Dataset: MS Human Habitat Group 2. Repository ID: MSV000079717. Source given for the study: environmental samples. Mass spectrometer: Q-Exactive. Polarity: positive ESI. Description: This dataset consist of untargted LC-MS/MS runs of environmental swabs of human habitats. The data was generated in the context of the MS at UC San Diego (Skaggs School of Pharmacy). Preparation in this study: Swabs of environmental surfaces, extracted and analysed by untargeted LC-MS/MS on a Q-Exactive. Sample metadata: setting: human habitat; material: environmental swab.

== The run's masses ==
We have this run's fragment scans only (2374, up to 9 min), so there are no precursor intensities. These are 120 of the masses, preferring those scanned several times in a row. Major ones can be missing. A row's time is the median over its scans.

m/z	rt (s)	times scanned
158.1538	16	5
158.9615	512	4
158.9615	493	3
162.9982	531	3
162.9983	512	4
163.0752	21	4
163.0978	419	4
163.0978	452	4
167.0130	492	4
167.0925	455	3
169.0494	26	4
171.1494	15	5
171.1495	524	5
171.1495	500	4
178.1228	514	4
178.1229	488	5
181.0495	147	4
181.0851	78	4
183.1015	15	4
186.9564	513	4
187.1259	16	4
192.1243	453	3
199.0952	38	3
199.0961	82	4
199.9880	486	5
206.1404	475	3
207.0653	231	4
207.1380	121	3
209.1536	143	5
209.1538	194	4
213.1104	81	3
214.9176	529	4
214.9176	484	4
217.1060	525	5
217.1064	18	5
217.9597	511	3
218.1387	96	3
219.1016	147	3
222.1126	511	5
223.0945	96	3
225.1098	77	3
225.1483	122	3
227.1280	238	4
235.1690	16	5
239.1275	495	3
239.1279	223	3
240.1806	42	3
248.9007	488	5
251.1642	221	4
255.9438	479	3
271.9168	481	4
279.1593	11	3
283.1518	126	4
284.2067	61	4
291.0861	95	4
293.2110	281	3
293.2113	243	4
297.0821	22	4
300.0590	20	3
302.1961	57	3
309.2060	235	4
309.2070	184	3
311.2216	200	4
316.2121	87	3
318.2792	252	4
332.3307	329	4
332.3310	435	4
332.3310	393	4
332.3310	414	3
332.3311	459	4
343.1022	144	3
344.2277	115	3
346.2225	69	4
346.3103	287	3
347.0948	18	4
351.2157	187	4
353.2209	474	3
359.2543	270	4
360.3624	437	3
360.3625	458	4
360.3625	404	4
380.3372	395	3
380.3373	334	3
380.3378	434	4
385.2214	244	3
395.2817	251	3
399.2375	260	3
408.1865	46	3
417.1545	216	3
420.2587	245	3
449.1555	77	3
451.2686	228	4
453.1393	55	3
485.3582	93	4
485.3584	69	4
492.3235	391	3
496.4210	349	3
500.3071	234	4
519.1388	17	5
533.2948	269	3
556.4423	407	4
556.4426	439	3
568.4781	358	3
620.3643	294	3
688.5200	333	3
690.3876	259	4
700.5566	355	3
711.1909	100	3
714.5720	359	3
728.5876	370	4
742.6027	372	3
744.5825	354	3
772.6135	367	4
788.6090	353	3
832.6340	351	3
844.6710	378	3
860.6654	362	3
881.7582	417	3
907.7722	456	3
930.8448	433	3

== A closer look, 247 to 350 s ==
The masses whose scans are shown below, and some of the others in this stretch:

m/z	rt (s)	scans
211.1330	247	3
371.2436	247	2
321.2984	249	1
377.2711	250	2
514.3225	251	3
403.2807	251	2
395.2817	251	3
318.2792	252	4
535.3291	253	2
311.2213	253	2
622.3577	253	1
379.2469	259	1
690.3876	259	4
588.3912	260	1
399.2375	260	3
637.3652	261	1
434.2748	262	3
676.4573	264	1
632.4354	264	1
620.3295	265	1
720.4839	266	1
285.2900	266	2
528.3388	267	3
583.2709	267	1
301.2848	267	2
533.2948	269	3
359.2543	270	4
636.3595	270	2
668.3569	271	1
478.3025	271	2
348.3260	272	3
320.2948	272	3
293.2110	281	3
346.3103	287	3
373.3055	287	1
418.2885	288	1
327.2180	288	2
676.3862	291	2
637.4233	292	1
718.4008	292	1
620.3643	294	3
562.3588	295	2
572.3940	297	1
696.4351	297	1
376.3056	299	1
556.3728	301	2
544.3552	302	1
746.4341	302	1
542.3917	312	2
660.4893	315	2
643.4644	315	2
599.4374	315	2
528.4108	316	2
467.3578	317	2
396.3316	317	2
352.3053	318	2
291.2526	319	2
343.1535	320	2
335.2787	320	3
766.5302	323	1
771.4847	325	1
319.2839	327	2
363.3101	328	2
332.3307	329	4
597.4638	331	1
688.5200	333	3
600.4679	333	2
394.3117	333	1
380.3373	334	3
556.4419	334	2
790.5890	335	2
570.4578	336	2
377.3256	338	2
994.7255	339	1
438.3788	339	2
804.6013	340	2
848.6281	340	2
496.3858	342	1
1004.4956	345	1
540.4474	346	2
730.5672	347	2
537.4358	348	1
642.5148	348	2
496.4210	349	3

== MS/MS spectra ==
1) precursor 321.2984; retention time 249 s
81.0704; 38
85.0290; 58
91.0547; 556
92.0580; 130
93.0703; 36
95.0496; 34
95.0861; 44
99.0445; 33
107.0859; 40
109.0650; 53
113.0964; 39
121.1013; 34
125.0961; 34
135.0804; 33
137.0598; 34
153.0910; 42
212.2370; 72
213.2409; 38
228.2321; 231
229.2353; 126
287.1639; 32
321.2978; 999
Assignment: Low-mass fragments fit 121.1013 C9H13+, 113.0964 C7H13O+, 109.0650 C7H9O+, 107.0859 C8H11+, 99.0445 C5H7O2+, 95.0861 C7H11+, 95.0496 C6H7O+, 93.0703 C7H9+, 91.0547 C7H7+, 85.0290 C4H5O2+, 81.0704 C6H9+. Possible markers: 91.0547 (benzyl or tropylium).

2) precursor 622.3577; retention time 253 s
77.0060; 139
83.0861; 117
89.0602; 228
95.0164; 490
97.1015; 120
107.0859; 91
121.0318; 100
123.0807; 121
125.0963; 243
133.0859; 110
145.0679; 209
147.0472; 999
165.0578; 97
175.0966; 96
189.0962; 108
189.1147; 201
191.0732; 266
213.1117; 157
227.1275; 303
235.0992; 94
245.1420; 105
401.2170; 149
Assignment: Low-mass fragments fit 125.0963 C8H13O+, 123.0807 C8H11O+, 107.0859 C8H11+, 97.1015 C7H13+, 89.0602 C4H9O2+, 83.0861 C6H11+. Possible markers: 89.0602 (polyethylene glycol unit).

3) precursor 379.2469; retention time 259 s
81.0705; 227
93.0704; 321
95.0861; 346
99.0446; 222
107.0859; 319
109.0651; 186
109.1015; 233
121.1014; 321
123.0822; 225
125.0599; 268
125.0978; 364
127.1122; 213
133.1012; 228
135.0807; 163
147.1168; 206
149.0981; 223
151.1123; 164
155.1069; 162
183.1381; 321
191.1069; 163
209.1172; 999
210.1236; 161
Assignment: C22H35O5+; most likely C22H34O5 as [M+H]+. No structure assigned. Confidence 0.84.
Peak formulas, by exact mass:
- 209.1172 C12H17O3+
- 191.1069 C12H15O2+
- 183.1381 C11H19O2+
- 155.1069 C9H15O2+
- 151.1123 C10H15O+
- 147.1168 C11H15+
- 135.0807 C9H11O+
- 127.1122 C8H15O+
- 125.0599 C7H9O2+
- 121.1014 C9H13+
- 109.1015 C8H13+
- 109.0651 C7H9O+
- 107.0859 C8H11+
- 99.0446 C5H7O2+
- 95.0861 C7H11+
- 93.0704 C7H9+
- 81.0705 C6H9+

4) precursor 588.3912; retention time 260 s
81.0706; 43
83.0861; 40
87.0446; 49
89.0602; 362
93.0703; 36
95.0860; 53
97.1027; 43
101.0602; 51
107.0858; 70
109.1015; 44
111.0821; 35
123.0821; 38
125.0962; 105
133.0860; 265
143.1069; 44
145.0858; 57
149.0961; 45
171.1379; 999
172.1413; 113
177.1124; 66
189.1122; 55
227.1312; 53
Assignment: [M+NH4]+ of C27H54O12; a weak lead is CCCCCCCC(=O)OCCOCCOCCOCCOCC(O)COCCOCCOCCOCCO or something close to it. Confidence 0.51. Class: Glycerolipids.
Peak formulas, by exact mass:
- 189.1122 C9H17O4+
- 177.1124 C8H17O4+
- 171.1379 C10H19O2+
- 149.0961 C10H13O+
- 145.0858 C7H13O3+
- 143.1069 C8H15O2+
- 125.0962 C8H13O+
- 109.1015 C8H13+
- 107.0858 C8H11+
- 101.0602 C5H9O2+
- 95.0860 C7H11+
- 89.0602 C4H9O2+
- 87.0446 C4H7O2+
- 83.0861 C6H11+
- 81.0706 C6H9+
Possible structures for C27H54O12 [M+NH4]+ (probability):
- CCCCCCCC(=O)OCCOCCOCCOCCOCC(O)COCCOCCOCCOCCO 0.30
- CCCCCCCC(=O)OCCOCC(O)COCCOCCOCCOCCOCCOCCOCCO (in silico) 0.03
- other 0.67

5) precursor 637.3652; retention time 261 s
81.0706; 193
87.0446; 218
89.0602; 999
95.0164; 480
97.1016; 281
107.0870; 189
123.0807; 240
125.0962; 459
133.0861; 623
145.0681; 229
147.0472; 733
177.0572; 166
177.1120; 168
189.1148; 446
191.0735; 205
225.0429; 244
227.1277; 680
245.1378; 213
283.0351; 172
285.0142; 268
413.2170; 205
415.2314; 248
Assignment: Low-mass fragments fit 125.0962 C8H13O+, 123.0807 C8H11O+, 97.1016 C7H13+, 89.0602 C4H9O2+, 87.0446 C4H7O2+, 81.0706 C6H9+. Possible markers: 89.0602 (polyethylene glycol unit).

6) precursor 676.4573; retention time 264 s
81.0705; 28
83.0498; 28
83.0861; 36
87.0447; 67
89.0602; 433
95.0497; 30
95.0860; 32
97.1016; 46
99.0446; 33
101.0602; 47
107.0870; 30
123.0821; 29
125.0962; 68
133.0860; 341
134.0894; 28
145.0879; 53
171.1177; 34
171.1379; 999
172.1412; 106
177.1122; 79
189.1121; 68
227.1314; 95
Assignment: Low-mass fragments fit 125.0962 C8H13O+, 89.0602 C4H9O2+, 87.0447 C4H7O2+. Possible markers: 89.0602 (polyethylene glycol unit).

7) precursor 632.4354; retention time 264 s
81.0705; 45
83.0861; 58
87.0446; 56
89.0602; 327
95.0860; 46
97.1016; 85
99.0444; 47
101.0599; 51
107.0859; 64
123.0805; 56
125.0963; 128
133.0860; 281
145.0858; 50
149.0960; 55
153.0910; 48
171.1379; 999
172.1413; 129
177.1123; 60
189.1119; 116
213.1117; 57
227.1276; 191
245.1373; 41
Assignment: Candidate ion formulas, none certain: C33H62NO10+, score 0.51. If right, neutral C33H58O10, [M+NH4]+. Under C33H62NO10+: peaks explained: 227.1276 C12H19O4+, 213.1117 C11H17O4+, 189.1119 C9H17O4+, 177.1123 C8H17O4+, 171.1379 C10H19O2+, 153.0910 C9H13O2+, 149.0960 C10H13O+, 145.0858 C7H13O3+, 125.0963 C8H13O+, 123.0805 C8H11O+, 107.0859 C8H11+, 101.0599 C5H9O2+, 99.0444 C5H7O2+, 97.1016 C7H13+, 95.0860 C7H11+, 89.0602 C4H9O2+, 87.0446 C4H7O2+, 83.0861 C6H11+, 81.0705 C6H9+.

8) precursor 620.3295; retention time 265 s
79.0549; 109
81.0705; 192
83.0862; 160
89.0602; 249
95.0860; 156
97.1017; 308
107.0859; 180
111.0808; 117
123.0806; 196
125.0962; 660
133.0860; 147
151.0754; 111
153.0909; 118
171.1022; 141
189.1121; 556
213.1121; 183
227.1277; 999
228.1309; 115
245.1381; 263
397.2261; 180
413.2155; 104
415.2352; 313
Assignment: Candidate ion formulas, none certain: C33H47N3NaO7+, score 0.34; C29H50NO13+, score 0.12. Low-mass fragments fit 171.1022 C9H15O3+, 125.0962 C8H13O+, 123.0806 C8H11O+, 111.0808 C7H11O+, 107.0859 C8H11+, 97.1017 C7H13+, 95.0860 C7H11+, 89.0602 C4H9O2+, 83.0862 C6H11+, 81.0705 C6H9+, 79.0549 C6H7+. Possible markers: 89.0602 (polyethylene glycol unit).

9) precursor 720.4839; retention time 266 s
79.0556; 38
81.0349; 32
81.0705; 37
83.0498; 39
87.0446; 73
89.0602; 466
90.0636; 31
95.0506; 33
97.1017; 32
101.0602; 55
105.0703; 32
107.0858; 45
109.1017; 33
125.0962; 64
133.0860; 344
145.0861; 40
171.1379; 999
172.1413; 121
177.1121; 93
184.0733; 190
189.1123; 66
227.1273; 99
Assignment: Low-mass fragments fit 125.0962 C8H13O+, 101.0602 C5H9O2+, 89.0602 C4H9O2+, 87.0446 C4H7O2+. Possible markers: 89.0602 (polyethylene glycol unit).

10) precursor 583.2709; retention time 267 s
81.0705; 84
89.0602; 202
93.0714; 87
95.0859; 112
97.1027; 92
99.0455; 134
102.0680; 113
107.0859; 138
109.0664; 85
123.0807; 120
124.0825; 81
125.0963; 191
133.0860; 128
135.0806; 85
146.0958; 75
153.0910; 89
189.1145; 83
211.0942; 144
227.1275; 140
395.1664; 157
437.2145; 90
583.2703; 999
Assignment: Ion formula probably C27H44NaO12+.
Peak formulas, by exact mass:
- 583.2703 C27H44NaO12+ precursor
- 437.2145 C21H34NaO8+
- 227.1275 C12H19O4+
- 211.0942 C9H16NaO4+
- 153.0910 C9H13O2+
- 135.0806 C9H11O+
- 125.0963 C8H13O+
- 123.0807 C8H11O+
- 107.0859 C8H11+
- 95.0859 C7H11+
- 89.0602 C4H9O2+
- 81.0705 C6H9+

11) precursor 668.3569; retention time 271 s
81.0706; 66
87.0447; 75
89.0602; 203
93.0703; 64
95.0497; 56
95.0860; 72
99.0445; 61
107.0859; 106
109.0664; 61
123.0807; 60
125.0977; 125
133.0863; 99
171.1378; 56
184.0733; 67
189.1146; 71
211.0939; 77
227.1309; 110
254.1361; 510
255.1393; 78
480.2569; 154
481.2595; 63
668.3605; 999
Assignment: Low-mass fragments fit 123.0807 C8H11O+, 107.0859 C8H11+, 99.0445 C5H7O2+, 95.0860 C7H11+, 95.0497 C6H7O+, 93.0703 C7H9+, 89.0602 C4H9O2+, 87.0447 C4H7O2+, 81.0706 C6H9+. Possible markers: 89.0602 (polyethylene glycol unit).

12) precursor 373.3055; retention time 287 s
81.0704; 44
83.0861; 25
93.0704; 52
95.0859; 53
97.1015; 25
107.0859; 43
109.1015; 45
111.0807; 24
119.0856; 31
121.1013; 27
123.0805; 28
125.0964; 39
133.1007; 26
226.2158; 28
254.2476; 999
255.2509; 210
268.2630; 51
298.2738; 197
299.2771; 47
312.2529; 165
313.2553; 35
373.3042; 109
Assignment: C20H41N2O4+; most likely C20H40N2O4 as [M+H]+. No structure assigned. Confidence 0.90. Class: Carboxylic acids and derivatives. A better scan would help confirm this.
Peak formulas, by exact mass:
- 373.3042 C20H41N2O4+ precursor
- 312.2529 C18H34NO3+ (loss of C2H7NO)
- 298.2738 C18H36NO2+ (loss of C2H5NO2)
- 268.2630 C17H34NO+
- 254.2476 C16H32NO+
- 109.1015 C8H13+
- 107.0859 C8H11+
- 95.0859 C7H11+
- 93.0704 C7H9+
- 81.0704 C6H9+
Possible structures for C20H40N2O4 [M+H]+ (probability):
- CCCCCCCCCCCCCC(=O)NCCN(CCO)CC(=O)O 0.41
- other 0.59

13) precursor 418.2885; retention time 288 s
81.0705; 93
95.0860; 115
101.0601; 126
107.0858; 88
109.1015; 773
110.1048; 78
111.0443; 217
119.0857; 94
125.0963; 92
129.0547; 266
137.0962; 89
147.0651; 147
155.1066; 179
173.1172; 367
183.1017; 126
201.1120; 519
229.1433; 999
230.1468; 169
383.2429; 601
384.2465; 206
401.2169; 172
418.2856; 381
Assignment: Low-mass fragments fit 137.0962 C9H13O+, 129.0547 C6H9O3+, 125.0963 C8H13O+, 119.0857 C9H11+, 111.0443 C6H7O2+, 109.1015 C8H13+, 107.0858 C8H11+, 101.0601 C5H9O2+, 95.0860 C7H11+, 81.0705 C6H9+.

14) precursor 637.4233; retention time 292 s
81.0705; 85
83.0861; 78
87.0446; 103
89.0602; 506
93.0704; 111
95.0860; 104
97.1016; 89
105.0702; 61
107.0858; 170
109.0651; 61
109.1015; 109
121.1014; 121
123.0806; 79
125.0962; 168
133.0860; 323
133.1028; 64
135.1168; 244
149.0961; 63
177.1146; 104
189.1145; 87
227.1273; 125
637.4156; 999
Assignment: Low-mass fragments fit 135.1168 C10H15+, 125.0962 C8H13O+, 123.0806 C8H11O+, 121.1014 C9H13+, 109.1015 C8H13+, 109.0651 C7H9O+, 107.0858 C8H11+, 105.0702 C8H9+, 97.1016 C7H13+, 95.0860 C7H11+, 93.0704 C7H9+, 89.0602 C4H9O2+, 87.0446 C4H7O2+, 83.0861 C6H11+, 81.0705 C6H9+. Possible markers: 89.0602 (polyethylene glycol unit).

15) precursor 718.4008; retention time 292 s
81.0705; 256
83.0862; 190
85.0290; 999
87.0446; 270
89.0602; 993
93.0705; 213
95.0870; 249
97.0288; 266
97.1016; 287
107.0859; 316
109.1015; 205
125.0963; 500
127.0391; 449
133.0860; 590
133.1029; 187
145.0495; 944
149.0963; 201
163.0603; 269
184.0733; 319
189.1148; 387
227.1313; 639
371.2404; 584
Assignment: Low-mass fragments fit 149.0963 C10H13O+, 127.0391 C6H7O3+, 125.0963 C8H13O+, 109.1015 C8H13+, 107.0859 C8H11+, 97.1016 C7H13+, 97.0288 C5H5O2+, 93.0705 C7H9+, 89.0602 C4H9O2+, 87.0446 C4H7O2+, 85.0290 C4H5O2+, 83.0862 C6H11+, 81.0705 C6H9+. Possible markers: 89.0602 (polyethylene glycol unit).

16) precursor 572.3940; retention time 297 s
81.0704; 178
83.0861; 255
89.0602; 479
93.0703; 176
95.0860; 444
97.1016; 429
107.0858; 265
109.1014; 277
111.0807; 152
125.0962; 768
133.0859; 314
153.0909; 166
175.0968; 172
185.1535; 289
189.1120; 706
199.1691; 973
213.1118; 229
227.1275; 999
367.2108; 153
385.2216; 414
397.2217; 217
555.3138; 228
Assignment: Low-mass fragments fit 125.0962 C8H13O+, 111.0807 C7H11O+, 109.1014 C8H13+, 107.0858 C8H11+, 97.1016 C7H13+, 95.0860 C7H11+, 93.0703 C7H9+, 89.0602 C4H9O2+, 83.0861 C6H11+, 81.0704 C6H9+. Possible markers: 89.0602 (polyethylene glycol unit).

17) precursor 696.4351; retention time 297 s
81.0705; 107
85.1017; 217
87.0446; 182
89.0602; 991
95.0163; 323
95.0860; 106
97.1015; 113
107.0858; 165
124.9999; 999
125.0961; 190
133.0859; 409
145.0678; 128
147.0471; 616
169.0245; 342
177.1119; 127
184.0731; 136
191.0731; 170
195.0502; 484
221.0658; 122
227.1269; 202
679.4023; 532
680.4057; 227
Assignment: Low-mass fragments fit 169.0245 C6H5N2O4+, 125.0961 C8H13O+, 107.0858 C8H11+, 97.1015 C7H13+, 95.0860 C7H11+, 89.0602 C4H9O2+, 87.0446 C4H7O2+, 85.1017 C6H13+, 81.0705 C6H9+. Possible markers: 89.0602 (polyethylene glycol unit).

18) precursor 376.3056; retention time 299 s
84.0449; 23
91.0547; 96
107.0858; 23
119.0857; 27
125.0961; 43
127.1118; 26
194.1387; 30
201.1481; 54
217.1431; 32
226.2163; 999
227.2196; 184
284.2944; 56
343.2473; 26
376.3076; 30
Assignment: [M+H]+ of C20H41NO5; probably CCCCCCCCCCCC(=O)NCCOCCOCCOCCO or a near isomer. Confidence 0.76. Class: Carboxylic acids and derivatives.
Peak formulas, by exact mass:
- 376.3076 C20H42NO5+ precursor
- 284.2944 C18H38NO+ (loss of C2H4O4)
- 226.2163 C14H28NO+
- 201.1481 C11H21O3+
- 125.0961 C8H13O+
- 91.0547 C7H7+

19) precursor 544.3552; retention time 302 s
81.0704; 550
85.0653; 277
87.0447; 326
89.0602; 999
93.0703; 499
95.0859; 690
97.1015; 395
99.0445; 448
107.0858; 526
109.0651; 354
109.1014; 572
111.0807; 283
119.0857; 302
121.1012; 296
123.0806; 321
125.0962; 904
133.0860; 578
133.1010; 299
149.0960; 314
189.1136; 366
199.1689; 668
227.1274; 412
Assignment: Low-mass fragments fit 125.0962 C8H13O+, 123.0806 C8H11O+, 121.1012 C9H13+, 119.0857 C9H11+, 111.0807 C7H11O+, 109.1014 C8H13+, 109.0651 C7H9O+, 107.0858 C8H11+, 99.0445 C5H7O2+, 97.1015 C7H13+, 95.0859 C7H11+, 93.0703 C7H9+, 89.0602 C4H9O2+, 87.0447 C4H7O2+, 85.0653 C5H9O+, 81.0704 C6H9+. Possible markers: 89.0602 (polyethylene glycol unit).

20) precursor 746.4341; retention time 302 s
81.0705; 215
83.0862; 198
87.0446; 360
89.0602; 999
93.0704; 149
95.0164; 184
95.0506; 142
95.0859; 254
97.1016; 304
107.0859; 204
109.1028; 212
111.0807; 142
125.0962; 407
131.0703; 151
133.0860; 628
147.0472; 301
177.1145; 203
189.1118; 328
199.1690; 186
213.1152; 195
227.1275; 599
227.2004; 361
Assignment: Candidate ion formulas, none certain: C34H68NO14S+, score 0.44. Low-mass fragments fit 131.0703 C6H11O3+, 125.0962 C8H13O+, 111.0807 C7H11O+, 107.0859 C8H11+, 97.1016 C7H13+, 95.0859 C7H11+, 93.0704 C7H9+, 89.0602 C4H9O2+, 87.0446 C4H7O2+, 83.0862 C6H11+, 81.0705 C6H9+. Possible markers: 89.0602 (polyethylene glycol unit).

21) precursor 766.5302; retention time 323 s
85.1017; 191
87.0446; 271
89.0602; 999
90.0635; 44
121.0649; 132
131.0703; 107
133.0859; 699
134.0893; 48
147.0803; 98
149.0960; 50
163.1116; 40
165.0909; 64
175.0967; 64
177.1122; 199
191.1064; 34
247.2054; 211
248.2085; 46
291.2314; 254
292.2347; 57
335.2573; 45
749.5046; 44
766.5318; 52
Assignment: [M+NH4]+ of C39H72O13; a weak lead is CCCCCCCCCc1ccc(OCCOCCOCCOCCOCCOCCOCCOCCOCCOCCOCCOCCO)cc1 or something close to it. Confidence 0.52.
Peak formulas, by exact mass:
- 766.5318 C39H76NO13+ precursor
- 749.5046 C39H73O13+ (loss of NH3)
- 335.2573 C21H35O3+
- 291.2314 C19H31O2+
- 247.2054 C17H27O+
- 177.1122 C8H17O4+
- 175.0967 C8H15O4+
- 165.0909 C10H13O2+
- 163.1116 C11H15O+
- 149.0960 C10H13O+
- 147.0803 C10H11O+
- 131.0703 C6H11O3+
- 121.0649 C8H9O+
- 89.0602 C4H9O2+
- 87.0446 C4H7O2+
- 85.1017 C6H13+
Possible structures for C39H72O13 [M+NH4]+ (probability):
- CCCCCCCCCc1ccc(OCCOCCOCCOCCOCCOCCOCCOCCOCCOCCOCCOCCO)cc1 0.33
- CCCCCCC(C)(C)c1ccc(OCCOCCOCCOCCOCCOCCOCCOCCOCCOCCOCCOCCO)cc1 0.04
- other 0.63

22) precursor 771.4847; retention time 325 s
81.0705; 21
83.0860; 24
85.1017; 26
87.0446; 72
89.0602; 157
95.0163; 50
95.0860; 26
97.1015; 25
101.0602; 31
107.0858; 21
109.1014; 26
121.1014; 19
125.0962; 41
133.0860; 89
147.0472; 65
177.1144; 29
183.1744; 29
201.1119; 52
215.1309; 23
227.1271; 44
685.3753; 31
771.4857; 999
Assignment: Elutes with scan 21, and together they fit one molecule, C39H72O13, as [M+NH4]+ there and [M+Na]+ here. [M+Na]+ of C39H72O13; a weak lead is CCCCCCCCCc1ccc(OCCOCCOCCOCCOCCOCCOCCOCCOCCOCCOCCOCCO)cc1 or something close to it. Another ion of the same compound would help confirm this. Confidence 0.51.
Peak formulas, by exact mass:
- 771.4857 C39H72NaO13+ precursor
- 685.3753 C33H58NaO13+ (loss of C6H14)
- 201.1119 C10H17O4+
- 183.1744 C12H23O+
- 125.0962 C8H13O+
- 121.1014 C9H13+
- 109.1014 C8H13+
- 107.0858 C8H11+
- 101.0602 C5H9O2+
- 97.1015 C7H13+
- 95.0860 C7H11+
- 89.0602 C4H9O2+
- 87.0446 C4H7O2+
- 85.1017 C6H13+
- 83.0860 C6H11+
- 81.0705 C6H9+

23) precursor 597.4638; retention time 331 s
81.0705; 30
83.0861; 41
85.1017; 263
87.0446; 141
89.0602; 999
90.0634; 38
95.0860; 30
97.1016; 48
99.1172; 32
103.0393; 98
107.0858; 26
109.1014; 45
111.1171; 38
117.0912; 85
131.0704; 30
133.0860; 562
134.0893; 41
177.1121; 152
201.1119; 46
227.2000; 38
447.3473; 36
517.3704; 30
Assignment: Low-mass fragments fit 117.0912 C6H13O2+, 103.0393 C4H7O3+, 89.0602 C4H9O2+, 87.0446 C4H7O2+, 85.1017 C6H13+. Possible markers: 89.0602 (polyethylene glycol unit).

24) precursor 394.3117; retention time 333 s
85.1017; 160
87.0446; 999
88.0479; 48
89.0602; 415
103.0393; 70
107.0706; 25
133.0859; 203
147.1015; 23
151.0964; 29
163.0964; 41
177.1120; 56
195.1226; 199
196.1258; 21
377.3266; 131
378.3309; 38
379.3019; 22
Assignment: Low-mass fragments fit 103.0393 C4H7O3+, 89.0602 C4H9O2+, 87.0446 C4H7O2+, 85.1017 C6H13+. Possible markers: 89.0602 (polyethylene glycol unit).

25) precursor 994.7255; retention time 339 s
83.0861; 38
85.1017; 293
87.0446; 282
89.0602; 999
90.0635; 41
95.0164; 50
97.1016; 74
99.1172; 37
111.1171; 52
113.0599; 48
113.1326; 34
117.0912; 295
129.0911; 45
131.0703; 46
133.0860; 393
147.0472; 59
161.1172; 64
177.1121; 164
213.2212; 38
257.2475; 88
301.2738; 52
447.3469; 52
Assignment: C49H104NO18+; most likely C49H100O18 as [M+NH4]+. No structure assigned. Confidence 0.81.
Peak formulas, by exact mass:
- 447.3469 C28H47O4+
- 301.2738 C18H37O3+
- 257.2475 C16H33O2+
- 177.1121 C8H17O4+
- 161.1172 C8H17O3+
- 131.0703 C6H11O3+
- 129.0911 C7H13O2+
- 117.0912 C6H13O2+
- 113.0599 C6H9O2+
- 111.1171 C8H15+
- 97.1016 C7H13+
- 89.0602 C4H9O2+
- 87.0446 C4H7O2+
- 85.1017 C6H13+
Possible structures for C49H100O18 [M+NH4]+ (probability):
- CCCCCCCCCCCCCCCOCCOCCOCCOCCOCCOCCOCCOCCOCCOCCOCCOCCOCCOCCOCCOCCOCCO 0.44
- other 0.56

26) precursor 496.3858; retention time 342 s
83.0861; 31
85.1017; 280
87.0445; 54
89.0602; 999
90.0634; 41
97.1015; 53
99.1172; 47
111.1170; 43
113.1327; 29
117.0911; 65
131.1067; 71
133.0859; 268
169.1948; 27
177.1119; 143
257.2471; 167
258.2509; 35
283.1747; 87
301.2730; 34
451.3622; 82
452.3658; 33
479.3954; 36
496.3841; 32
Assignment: C25H54NO8+; most likely C25H50O8 as [M+NH4]+. No structure assigned. Confidence 0.74. Class: Carboxylic acids and derivatives.
Peak formulas, by exact mass:
- 496.3841 C25H54NO8+ precursor
- 451.3622 C24H51O7+ (loss of CH3NO)
- 283.1747 C12H27O7+
- 257.2471 C16H33O2+
- 177.1119 C8H17O4+
- 131.1067 C7H15O2+
- 117.0911 C6H13O2+
- 111.1170 C8H15+
- 99.1172 C7H15+
- 97.1015 C7H13+
- 89.0602 C4H9O2+
- 87.0445 C4H7O2+
- 85.1017 C6H13+
Possible structures for C25H50O8 [M+NH4]+ (probability):
- CCCCCCCCCCCCOCCOCCOCCOCCOCCOCCOC=O (in silico) 0.16
- other 0.84

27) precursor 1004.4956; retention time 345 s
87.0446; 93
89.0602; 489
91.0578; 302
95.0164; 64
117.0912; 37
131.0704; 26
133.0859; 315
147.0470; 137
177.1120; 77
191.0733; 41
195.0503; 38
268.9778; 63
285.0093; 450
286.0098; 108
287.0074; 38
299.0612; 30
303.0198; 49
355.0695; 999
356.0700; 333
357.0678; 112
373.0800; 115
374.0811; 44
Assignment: Low-mass fragments fit 89.0602 C4H9O2+, 87.0446 C4H7O2+. Possible markers: 89.0602 (polyethylene glycol unit).

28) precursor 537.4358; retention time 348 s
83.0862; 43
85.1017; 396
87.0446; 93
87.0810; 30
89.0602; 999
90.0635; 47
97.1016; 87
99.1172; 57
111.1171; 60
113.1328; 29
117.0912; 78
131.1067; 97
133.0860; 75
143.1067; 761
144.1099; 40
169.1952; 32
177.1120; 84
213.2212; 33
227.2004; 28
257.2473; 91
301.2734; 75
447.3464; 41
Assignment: C29H61O8+; most likely C29H60O8 as [M+H]+. No structure assigned. Confidence 0.84. Class: Organooxygen compounds.
Peak formulas, by exact mass:
- 301.2734 C18H37O3+
- 257.2473 C16H33O2+
- 143.1067 C8H15O2+
- 131.1067 C7H15O2+
- 117.0912 C6H13O2+
- 111.1171 C8H15+
- 99.1172 C7H15+
- 97.1016 C7H13+
- 87.0446 C4H7O2+
- 85.1017 C6H13+
- 83.0862 C6H11+
Possible structures for C29H60O8 [M+H]+ (probability):
- CCCCCCCCCCCCOCCOCCOCCOCCOCCOCCOCCOC(C)C 0.11
- CCCCCCCCCCCCOCCOCCOCCOCCOCCCCCOCCOCCO 0.10
- CCCCCCCCCCCCOCC(C)OCC(C)OCC(C)OCCOCCOCCOCCO 0.04
- other 0.75

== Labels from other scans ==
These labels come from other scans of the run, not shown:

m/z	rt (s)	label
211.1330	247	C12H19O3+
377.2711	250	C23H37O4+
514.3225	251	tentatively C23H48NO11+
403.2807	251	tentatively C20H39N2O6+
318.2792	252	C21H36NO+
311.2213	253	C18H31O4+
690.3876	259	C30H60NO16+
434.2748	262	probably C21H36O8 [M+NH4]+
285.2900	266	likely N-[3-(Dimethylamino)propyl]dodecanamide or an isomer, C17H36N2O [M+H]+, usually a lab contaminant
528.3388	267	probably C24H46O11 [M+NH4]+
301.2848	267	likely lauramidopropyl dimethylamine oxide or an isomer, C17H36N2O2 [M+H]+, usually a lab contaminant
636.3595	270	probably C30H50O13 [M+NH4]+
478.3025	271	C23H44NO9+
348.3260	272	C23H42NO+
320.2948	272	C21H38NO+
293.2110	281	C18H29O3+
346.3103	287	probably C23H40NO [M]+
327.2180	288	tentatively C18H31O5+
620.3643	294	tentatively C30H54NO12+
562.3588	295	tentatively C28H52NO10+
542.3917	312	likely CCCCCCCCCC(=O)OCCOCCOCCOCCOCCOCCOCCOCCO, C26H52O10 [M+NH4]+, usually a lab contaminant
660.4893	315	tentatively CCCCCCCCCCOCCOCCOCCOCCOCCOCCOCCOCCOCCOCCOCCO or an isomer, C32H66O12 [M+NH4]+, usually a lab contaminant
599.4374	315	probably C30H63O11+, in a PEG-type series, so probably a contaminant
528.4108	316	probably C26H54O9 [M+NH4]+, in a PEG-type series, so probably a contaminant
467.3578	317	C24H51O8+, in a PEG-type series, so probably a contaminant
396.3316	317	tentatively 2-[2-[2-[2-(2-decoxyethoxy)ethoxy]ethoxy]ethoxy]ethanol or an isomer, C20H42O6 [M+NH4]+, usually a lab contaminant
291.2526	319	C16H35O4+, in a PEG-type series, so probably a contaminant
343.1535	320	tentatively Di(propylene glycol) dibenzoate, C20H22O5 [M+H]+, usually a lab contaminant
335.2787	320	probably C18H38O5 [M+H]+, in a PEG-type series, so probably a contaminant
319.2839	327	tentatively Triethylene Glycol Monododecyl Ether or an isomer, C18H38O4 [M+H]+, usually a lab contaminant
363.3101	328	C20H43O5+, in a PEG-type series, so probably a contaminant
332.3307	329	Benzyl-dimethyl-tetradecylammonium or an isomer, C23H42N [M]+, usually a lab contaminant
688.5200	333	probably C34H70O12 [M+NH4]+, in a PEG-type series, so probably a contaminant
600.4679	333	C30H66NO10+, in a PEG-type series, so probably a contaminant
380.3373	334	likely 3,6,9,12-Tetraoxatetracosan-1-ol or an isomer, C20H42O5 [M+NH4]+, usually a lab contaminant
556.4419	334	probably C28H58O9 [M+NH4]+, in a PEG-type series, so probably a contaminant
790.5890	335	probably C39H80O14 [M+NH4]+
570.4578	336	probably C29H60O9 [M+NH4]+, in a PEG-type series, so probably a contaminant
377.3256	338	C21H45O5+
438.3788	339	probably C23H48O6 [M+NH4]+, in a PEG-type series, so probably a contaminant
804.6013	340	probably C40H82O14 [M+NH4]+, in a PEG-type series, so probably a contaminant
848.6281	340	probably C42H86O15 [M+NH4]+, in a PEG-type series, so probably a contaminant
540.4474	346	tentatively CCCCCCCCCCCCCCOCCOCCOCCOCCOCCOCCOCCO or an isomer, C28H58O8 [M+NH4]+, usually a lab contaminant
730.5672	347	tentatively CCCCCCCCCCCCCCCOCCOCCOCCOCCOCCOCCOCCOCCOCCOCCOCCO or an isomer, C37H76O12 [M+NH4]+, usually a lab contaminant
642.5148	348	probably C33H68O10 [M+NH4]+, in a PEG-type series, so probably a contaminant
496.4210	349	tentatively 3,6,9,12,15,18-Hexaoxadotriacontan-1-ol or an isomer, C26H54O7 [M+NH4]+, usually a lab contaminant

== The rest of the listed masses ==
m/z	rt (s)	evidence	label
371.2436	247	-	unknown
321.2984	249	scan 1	unknown
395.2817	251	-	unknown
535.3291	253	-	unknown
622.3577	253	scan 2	unknown
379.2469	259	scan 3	probably C22H34O5 [M+H]+
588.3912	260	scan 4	tentatively CCCCCCCC(=O)OCCOCCOCCOCCOCC(O)COCCOCCOCCOCCO or an isomer, C27H54O12 [M+NH4]+, usually a lab contaminant
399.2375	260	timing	probably [M+H-H2O]+ of the molecule that gives 434.2748 (C21H36O8)
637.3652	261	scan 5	unknown
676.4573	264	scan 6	unknown
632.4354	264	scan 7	unknown
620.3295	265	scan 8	unknown
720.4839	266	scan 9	unknown
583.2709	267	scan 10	tentatively C27H44NaO12+
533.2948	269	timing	probably [M+Na]+ of the molecule that gives 528.3388 (C24H46O11)
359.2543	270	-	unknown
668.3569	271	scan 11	unknown
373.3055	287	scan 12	probably C20H40N2O4 [M+H]+
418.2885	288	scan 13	unknown
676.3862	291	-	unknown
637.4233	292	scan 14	unknown
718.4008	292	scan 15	unknown
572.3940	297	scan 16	unknown
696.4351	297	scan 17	unknown
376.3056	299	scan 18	likely CCCCCCCCCCCC(=O)NCCOCCOCCOCCO or an isomer, C20H41NO5 [M+H]+, usually a lab contaminant
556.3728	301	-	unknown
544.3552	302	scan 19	unknown
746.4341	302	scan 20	unknown
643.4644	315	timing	probably [M+H]+ of the molecule that gives 660.4893 (tentatively CCCCCCCCCCOCCOCCOCCOCCOCCOCCOCCOCCOCCOCCOCCO or an isomer), usually a lab contaminant
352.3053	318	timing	probably [M+NH4]+ of the molecule that gives 335.2787 (C18H38O5), in a PEG-type series, so probably a contaminant
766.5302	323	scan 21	tentatively CCCCCCCCCc1ccc(OCCOCCOCCOCCOCCOCCOCCOCCOCCOCCOCCOCCO)cc1 or an isomer, C39H72O13 [M+NH4]+, usually a lab contaminant
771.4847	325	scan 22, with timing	probably [M+Na]+ of the molecule that gives 766.5302 (C39H72O13), usually a lab contaminant
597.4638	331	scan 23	unknown
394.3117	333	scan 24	unknown
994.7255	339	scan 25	probably C49H100O18 [M+NH4]+
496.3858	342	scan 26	probably C25H50O8 [M+NH4]+
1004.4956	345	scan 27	unknown
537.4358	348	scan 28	probably C29H60O8 [M+H]+, in a PEG-type series, so probably a contaminant

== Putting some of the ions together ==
- At 262 s, 2 masses probably come from one molecule, C21H36O8: 434.2748 [M+NH4]+ and 399.2375 [M+H-H2O]+.
- At 267 s, 2 masses probably come from one molecule, C24H46O11: 528.3388 [M+NH4]+ and 533.2948 [M+Na]+.
- At 315 s, 2 masses probably come from one molecule, tentatively CCCCCCCCCCOCCOCCOCCOCCOCCOCCOCCOCCOCCOCCOCCO or an isomer (C32H66O12), usually a lab contaminant: 660.4893 [M+NH4]+ and 643.4644 [M+H]+.
- At 320 s, 2 masses probably come from one molecule, C18H38O5, in a PEG-type series, so probably a contaminant: 335.2787 [M+H]+ and 352.3053 [M+NH4]+.
- At 323 s, 2 masses probably come from one molecule, tentatively CCCCCCCCCc1ccc(OCCOCCOCCOCCOCCOCCOCCOCCOCCOCCOCCOCCO)cc1 or an isomer (C39H72O13), usually a lab contaminant: 766.5302 [M+NH4]+ and 771.4847 [M+Na]+.